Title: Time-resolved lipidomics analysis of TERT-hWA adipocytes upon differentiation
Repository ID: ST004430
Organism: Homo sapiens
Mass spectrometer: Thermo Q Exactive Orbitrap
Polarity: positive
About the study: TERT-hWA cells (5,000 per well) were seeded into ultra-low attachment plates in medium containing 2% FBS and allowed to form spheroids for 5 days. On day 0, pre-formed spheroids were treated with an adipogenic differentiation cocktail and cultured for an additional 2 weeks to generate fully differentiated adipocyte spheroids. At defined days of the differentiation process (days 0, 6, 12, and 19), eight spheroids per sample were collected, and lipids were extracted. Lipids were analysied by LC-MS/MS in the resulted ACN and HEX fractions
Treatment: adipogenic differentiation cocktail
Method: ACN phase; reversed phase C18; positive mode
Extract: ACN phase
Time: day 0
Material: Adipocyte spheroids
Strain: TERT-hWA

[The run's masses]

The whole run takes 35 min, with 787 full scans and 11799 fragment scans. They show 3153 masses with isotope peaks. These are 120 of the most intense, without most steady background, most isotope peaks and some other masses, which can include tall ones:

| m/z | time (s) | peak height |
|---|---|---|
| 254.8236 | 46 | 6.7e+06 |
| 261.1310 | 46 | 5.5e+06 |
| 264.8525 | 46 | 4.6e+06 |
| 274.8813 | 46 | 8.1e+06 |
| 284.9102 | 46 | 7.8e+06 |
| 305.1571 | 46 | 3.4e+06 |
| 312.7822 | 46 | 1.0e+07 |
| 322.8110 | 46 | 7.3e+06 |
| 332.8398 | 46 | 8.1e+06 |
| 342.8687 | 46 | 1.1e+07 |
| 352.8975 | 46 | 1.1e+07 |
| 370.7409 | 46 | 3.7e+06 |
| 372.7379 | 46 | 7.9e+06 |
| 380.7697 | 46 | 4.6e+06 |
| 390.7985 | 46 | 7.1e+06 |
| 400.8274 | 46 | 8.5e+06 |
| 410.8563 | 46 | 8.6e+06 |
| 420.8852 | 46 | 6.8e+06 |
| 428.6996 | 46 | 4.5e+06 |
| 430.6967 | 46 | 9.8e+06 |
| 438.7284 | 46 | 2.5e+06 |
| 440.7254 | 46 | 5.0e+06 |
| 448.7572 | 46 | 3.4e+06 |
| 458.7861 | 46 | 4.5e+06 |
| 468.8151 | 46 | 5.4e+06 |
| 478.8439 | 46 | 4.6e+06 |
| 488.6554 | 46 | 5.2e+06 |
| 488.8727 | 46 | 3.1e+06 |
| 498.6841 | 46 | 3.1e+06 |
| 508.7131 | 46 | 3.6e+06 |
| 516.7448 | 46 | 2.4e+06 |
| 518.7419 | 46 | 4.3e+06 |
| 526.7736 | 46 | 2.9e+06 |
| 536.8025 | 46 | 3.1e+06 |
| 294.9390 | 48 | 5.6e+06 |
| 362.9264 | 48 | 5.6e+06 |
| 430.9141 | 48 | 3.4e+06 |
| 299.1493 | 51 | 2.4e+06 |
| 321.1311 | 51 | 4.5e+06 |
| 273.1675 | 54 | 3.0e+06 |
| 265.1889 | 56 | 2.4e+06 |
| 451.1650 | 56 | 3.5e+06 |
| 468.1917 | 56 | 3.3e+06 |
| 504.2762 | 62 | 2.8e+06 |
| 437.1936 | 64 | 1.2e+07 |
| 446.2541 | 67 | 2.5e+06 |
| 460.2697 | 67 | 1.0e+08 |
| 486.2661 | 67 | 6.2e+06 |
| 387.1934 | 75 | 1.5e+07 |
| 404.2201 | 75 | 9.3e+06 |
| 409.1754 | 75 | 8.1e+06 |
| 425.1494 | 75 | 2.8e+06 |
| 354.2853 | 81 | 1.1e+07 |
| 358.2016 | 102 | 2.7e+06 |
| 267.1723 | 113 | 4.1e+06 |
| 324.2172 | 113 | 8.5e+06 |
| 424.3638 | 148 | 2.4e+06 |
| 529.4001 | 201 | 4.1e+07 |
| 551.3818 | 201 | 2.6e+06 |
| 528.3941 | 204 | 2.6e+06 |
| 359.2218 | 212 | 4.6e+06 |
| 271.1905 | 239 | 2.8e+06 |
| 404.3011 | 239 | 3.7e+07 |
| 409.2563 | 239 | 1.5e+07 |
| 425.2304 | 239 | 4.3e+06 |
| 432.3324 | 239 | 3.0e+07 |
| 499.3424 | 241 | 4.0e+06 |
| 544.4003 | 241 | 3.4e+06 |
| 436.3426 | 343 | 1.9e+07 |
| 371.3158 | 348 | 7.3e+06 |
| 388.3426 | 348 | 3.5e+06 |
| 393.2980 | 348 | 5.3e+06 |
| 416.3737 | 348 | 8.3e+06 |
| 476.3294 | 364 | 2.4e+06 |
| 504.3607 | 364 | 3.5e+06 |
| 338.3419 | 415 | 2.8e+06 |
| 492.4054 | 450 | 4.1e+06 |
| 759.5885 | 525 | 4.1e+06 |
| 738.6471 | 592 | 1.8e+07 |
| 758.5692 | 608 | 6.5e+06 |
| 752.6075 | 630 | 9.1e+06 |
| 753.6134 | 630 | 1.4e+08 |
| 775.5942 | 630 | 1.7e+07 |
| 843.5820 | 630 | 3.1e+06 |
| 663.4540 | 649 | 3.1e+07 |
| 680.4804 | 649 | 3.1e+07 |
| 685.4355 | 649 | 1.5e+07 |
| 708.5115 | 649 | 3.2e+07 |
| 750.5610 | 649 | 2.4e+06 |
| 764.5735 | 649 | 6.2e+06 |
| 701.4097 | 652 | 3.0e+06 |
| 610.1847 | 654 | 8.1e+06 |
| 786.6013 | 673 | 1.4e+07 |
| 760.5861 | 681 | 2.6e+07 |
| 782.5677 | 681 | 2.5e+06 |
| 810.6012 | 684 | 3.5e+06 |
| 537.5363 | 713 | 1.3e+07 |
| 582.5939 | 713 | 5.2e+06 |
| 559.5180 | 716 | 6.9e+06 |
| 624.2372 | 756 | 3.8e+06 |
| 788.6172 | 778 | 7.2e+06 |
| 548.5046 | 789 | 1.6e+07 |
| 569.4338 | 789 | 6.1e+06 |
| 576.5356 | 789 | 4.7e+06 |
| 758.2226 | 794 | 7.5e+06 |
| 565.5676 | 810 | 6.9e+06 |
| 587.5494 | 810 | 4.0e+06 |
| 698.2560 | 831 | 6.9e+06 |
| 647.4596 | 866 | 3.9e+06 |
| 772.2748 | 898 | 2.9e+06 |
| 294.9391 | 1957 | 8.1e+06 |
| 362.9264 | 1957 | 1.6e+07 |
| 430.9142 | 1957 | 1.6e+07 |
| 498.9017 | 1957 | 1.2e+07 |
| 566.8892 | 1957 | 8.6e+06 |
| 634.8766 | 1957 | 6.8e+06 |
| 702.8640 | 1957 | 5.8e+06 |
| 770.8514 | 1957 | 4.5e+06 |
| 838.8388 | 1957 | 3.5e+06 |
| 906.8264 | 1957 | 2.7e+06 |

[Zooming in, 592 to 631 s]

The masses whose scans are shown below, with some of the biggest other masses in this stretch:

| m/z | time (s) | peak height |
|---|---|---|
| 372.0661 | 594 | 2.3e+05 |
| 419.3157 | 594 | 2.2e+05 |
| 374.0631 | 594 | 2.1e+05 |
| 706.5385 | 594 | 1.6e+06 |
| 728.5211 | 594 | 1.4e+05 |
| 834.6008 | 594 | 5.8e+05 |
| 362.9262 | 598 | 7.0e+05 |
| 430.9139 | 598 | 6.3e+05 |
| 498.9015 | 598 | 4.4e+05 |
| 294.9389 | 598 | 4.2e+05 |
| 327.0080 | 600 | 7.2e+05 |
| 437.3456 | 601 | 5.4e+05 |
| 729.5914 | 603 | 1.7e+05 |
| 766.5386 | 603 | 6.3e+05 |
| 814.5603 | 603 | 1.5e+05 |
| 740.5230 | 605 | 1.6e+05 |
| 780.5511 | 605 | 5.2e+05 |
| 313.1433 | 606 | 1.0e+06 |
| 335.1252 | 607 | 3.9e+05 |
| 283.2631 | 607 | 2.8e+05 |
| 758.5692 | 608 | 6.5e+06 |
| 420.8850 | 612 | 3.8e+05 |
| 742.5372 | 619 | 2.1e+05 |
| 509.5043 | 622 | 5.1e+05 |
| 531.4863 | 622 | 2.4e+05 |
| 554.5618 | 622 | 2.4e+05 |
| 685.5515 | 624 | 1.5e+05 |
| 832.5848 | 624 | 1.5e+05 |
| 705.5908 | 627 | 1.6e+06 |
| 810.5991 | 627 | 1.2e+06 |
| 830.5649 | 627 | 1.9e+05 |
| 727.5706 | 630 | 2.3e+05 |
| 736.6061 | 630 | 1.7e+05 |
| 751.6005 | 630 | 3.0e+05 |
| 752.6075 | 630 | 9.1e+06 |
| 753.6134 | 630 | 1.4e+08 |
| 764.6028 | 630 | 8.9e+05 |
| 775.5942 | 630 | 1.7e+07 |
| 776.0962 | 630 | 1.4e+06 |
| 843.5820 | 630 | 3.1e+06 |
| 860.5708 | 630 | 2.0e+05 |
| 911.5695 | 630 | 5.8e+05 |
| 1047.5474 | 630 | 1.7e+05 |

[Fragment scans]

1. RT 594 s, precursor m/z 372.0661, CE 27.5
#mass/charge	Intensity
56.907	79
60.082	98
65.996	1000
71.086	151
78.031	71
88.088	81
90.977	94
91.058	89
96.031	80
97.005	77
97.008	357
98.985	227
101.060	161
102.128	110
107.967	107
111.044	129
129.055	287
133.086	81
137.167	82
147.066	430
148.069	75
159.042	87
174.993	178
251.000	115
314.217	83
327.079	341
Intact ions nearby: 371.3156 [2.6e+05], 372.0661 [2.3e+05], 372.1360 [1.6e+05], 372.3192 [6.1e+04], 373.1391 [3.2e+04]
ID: By mass alone: 147.066 C6H11O4+, 133.086 C6H13O3+, 129.055 C6H9O3+, 111.044 C6H7O2+, 102.128 C6H16N+, 101.060 C5H9O2+. No confident formula. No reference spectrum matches. The spectrum may be mixed.

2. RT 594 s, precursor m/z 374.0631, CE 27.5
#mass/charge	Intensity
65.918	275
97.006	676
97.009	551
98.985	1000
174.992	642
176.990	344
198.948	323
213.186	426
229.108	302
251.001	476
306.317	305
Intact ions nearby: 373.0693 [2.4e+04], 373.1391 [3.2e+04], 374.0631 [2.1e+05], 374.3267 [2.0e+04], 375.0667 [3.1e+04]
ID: Reads as inorganic or metal-containing ion. A better scan would help confirm this. Confidence 0.78.

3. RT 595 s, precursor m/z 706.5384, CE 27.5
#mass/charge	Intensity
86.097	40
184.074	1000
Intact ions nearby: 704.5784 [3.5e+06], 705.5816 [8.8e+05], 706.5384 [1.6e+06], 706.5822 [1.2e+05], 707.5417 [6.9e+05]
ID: PC 30:0, C38H76NO8P, [M+H]+; phosphatidylcholine by its class-specific fragments.
Assigned peaks: 184.074 = C5H15NO4P+

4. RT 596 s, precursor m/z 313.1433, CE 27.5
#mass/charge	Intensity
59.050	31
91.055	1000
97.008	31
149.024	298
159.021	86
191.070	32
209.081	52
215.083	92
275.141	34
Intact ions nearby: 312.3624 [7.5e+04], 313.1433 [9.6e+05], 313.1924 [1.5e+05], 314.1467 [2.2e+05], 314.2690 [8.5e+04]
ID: [M+H]+ of C19H20O4; probably Benzyl butyl phthalate, CCCCOC(=O)c1ccccc1C(=O)OCc1ccccc1 or a near isomer. Confidence 0.83. Class: Benzene and substituted derivatives.
Assigned peaks: 91.055 = C7H7+ | 149.024 = C8H5O3+ (loss of C11H16O) | 209.081 = C11H13O4+ (loss of C8H8)

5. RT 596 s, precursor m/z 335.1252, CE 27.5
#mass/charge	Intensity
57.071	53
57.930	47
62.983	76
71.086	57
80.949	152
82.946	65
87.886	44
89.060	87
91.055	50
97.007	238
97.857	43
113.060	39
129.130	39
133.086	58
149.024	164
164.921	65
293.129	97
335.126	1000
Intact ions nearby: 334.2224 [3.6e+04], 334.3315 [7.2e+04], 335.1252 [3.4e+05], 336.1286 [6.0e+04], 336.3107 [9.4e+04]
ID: Composition C19H20NaO4+; not identified further. This ion alone may not settle the call.

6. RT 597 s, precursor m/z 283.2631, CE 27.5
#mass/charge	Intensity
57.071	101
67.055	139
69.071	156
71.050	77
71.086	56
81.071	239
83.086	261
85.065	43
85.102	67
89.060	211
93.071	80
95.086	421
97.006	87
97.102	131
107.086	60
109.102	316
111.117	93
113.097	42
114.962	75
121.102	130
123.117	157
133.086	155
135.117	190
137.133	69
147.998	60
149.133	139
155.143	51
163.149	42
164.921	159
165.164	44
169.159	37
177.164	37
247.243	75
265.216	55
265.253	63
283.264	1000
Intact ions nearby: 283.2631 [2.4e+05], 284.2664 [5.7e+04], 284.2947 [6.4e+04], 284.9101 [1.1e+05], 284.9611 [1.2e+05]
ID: C18H35O2+; most likely C18H34O2 as [M+H]+. No structure assigned. Confidence 0.79.
Assigned peaks: 57.071 = C4H9+ | 67.055 = C5H7+ | 69.071 = C5H9+ | 71.050 = C4H7O+ | 71.086 = C5H11+ | 81.071 = C6H9+ | 83.086 = C6H11+ | 85.065 = C5H9O+ (loss of C13H26O) | 85.102 = C6H13+ (loss of C12H22O2) | 93.071 = C7H9+ | 95.086 = C7H11+ (loss of C11H24O2) | 97.102 = C7H13+ (loss of C11H22O2) | 107.086 = C8H11+ | 109.102 = C8H13+ (loss of C10H22O2) | 111.117 = C8H15+ (loss of C10H20O2) | 113.097 = C7H13O+ (loss of C11H22O) | 121.102 = C9H13+ | 123.117 = C9H15+ (loss of C9H20O2) | 135.117 = C10H15+ | 137.133 = C10H17+ (loss of C8H18O2) | 149.133 = C11H17+ | 155.143 = C10H19O+ (loss of C8H16O) | 165.164 = C12H21+ (loss of C6H14O2) | 169.159 = C11H21O+ (loss of C7H14O) | 247.243 = C18H31+ (loss of 2 H2O) | 265.253 = C18H33O+ (loss of H2O) | 283.264 = C18H35O2+ (precursor)

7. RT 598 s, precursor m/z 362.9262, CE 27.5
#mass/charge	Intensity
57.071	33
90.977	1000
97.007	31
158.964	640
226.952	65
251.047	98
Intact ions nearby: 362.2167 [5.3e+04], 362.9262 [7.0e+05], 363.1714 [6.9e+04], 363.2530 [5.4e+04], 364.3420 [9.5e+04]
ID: Reads as salt cluster ion. Confidence 0.94.

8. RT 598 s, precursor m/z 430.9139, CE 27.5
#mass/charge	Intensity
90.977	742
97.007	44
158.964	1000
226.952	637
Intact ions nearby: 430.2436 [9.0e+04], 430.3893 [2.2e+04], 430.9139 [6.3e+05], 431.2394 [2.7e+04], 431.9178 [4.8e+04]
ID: Reads as salt cluster ion. Confidence 0.84.

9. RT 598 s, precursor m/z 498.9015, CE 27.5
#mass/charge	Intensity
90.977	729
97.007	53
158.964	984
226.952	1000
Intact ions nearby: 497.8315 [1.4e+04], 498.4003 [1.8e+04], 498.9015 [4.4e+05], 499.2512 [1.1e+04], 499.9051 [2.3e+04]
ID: Reads as salt cluster ion. Confidence 0.96.

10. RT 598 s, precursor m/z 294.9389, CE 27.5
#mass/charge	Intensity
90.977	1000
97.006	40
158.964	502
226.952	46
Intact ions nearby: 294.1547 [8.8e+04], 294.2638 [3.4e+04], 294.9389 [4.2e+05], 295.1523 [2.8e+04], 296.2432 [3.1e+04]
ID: Reads as salt cluster ion. Confidence 0.80.

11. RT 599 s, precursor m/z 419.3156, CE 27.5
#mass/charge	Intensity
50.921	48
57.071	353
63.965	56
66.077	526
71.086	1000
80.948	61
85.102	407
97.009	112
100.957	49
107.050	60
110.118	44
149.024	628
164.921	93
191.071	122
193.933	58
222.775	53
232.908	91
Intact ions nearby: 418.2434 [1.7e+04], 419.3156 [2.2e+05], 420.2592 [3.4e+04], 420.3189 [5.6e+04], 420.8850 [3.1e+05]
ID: By mass alone: 107.050 C7H7O+, 85.102 C6H13+. No confident formula. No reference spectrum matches.

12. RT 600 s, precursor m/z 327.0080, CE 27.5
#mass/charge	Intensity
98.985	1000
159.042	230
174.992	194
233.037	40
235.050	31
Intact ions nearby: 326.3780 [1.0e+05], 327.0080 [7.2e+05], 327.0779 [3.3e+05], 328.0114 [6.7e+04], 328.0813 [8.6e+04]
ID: Best ion formula, uncertain: C9H19Cl3O4P+.

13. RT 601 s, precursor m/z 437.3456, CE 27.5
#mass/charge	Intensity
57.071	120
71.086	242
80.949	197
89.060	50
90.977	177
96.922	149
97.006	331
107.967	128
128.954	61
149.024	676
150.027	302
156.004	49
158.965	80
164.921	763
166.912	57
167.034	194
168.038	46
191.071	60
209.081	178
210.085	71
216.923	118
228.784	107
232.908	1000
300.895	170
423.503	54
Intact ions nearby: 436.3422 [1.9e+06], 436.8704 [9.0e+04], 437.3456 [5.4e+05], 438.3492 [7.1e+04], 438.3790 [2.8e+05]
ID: Composition C26H46NO4+; not identified further. The selected precursor is its M+1 isotope peak.

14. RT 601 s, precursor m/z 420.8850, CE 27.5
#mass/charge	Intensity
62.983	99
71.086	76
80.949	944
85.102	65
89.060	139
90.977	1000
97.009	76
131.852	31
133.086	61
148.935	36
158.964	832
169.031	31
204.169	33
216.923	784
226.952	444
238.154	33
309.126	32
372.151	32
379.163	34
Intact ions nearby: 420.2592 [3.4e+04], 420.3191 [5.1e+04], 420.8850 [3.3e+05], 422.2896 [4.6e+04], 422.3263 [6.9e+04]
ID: Reads as inorganic or metal-containing ion. Confidence 0.80.

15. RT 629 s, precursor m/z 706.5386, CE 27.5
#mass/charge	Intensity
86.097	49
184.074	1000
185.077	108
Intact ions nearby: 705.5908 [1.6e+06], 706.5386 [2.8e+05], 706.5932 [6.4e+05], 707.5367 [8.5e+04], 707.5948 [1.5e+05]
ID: C38H77NO8P+; most likely C38H76NO8P as [M+H]+. No structure assigned. Confidence 0.97. Class: Glycerophospholipids.
Assigned peaks: 86.097 = C5H12N+ | 184.074 = C5H15NO4P+

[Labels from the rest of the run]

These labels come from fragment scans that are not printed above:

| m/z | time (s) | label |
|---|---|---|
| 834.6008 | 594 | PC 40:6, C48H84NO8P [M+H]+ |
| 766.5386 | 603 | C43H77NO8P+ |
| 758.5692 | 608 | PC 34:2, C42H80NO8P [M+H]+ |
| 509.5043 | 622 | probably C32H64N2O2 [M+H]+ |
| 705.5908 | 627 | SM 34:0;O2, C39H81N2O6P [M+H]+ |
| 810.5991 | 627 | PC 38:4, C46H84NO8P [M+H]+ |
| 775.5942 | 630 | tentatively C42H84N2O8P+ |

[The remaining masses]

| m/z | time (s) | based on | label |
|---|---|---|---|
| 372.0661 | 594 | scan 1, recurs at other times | no label (perhaps background, or a peak's tail) |
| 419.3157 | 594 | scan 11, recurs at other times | no label (perhaps background, or a peak's tail) |
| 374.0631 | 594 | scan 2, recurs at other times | probably an inorganic or metal-containing ion (perhaps background, or a peak's tail) |
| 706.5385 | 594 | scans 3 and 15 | PC 30:0, C38H76NO8P [M+H]+ |
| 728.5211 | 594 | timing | probably [M+Na]+ of the molecule that gives 706.5385 (PC 30:0) |
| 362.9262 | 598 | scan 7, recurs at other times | probably a salt cluster ion (perhaps background, or a peak's tail) |
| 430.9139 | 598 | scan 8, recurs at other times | probably a salt cluster ion (perhaps background, or a peak's tail) |
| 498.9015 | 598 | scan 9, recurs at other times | probably a salt cluster ion (perhaps background, or a peak's tail) |
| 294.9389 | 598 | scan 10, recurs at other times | probably a salt cluster ion (perhaps background, or a peak's tail) |
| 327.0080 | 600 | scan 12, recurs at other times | tentatively C9H19Cl3O4P+ (perhaps background, or a peak's tail) |
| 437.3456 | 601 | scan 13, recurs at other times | perhaps an isotope peak of C26H46NO4+ (perhaps background, or a peak's tail) |
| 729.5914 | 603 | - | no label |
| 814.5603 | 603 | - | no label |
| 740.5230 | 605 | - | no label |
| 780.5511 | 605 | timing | probably [M+Na]+ of the molecule that gives 758.5692 (PC 34:2) |
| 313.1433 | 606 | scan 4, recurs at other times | likely Benzyl butyl phthalate or an isomer, C19H20O4 [M+H]+, usually a lab contaminant (perhaps background, or a peak's tail) |
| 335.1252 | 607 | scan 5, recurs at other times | probably C19H20NaO4+ (perhaps background, or a peak's tail) |
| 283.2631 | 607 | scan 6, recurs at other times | probably C18H34O2 [M+H]+ (perhaps background, or a peak's tail) |
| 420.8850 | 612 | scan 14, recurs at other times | probably an inorganic or metal-containing ion (perhaps background, or a peak's tail) |
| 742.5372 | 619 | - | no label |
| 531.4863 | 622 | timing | probably [M+Na]+ of the molecule that gives 509.5043 (C32H64N2O2) |
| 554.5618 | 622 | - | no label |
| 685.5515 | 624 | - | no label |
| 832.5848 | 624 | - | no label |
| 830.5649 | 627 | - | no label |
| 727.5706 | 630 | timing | probably [M+Na]+ of the molecule that gives 705.5908 (SM 34:0;O2) |
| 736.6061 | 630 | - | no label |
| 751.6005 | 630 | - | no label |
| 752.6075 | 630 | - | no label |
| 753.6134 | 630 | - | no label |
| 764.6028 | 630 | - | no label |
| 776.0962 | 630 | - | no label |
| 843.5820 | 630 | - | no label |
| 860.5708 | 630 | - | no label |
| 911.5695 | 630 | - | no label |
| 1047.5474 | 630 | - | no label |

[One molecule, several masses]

- At 594 s, 2 masses probably come from one molecule, PC 30:0 (C38H76NO8P): 706.5385 [M+H]+ and 728.5211 [M+Na]+.
- At 608 s, 2 masses probably come from one molecule, PC 34:2 (C42H80NO8P): 758.5692 [M+H]+ and 780.5511 [M+Na]+.
- At 622 s, 2 masses probably come from one molecule, C32H64N2O2: 509.5043 [M+H]+ and 531.4863 [M+Na]+.
- At 627 s, 2 masses probably come from one molecule, SM 34:0;O2 (C39H81N2O6P): 705.5908 [M+H]+ and 727.5706 [M+Na]+.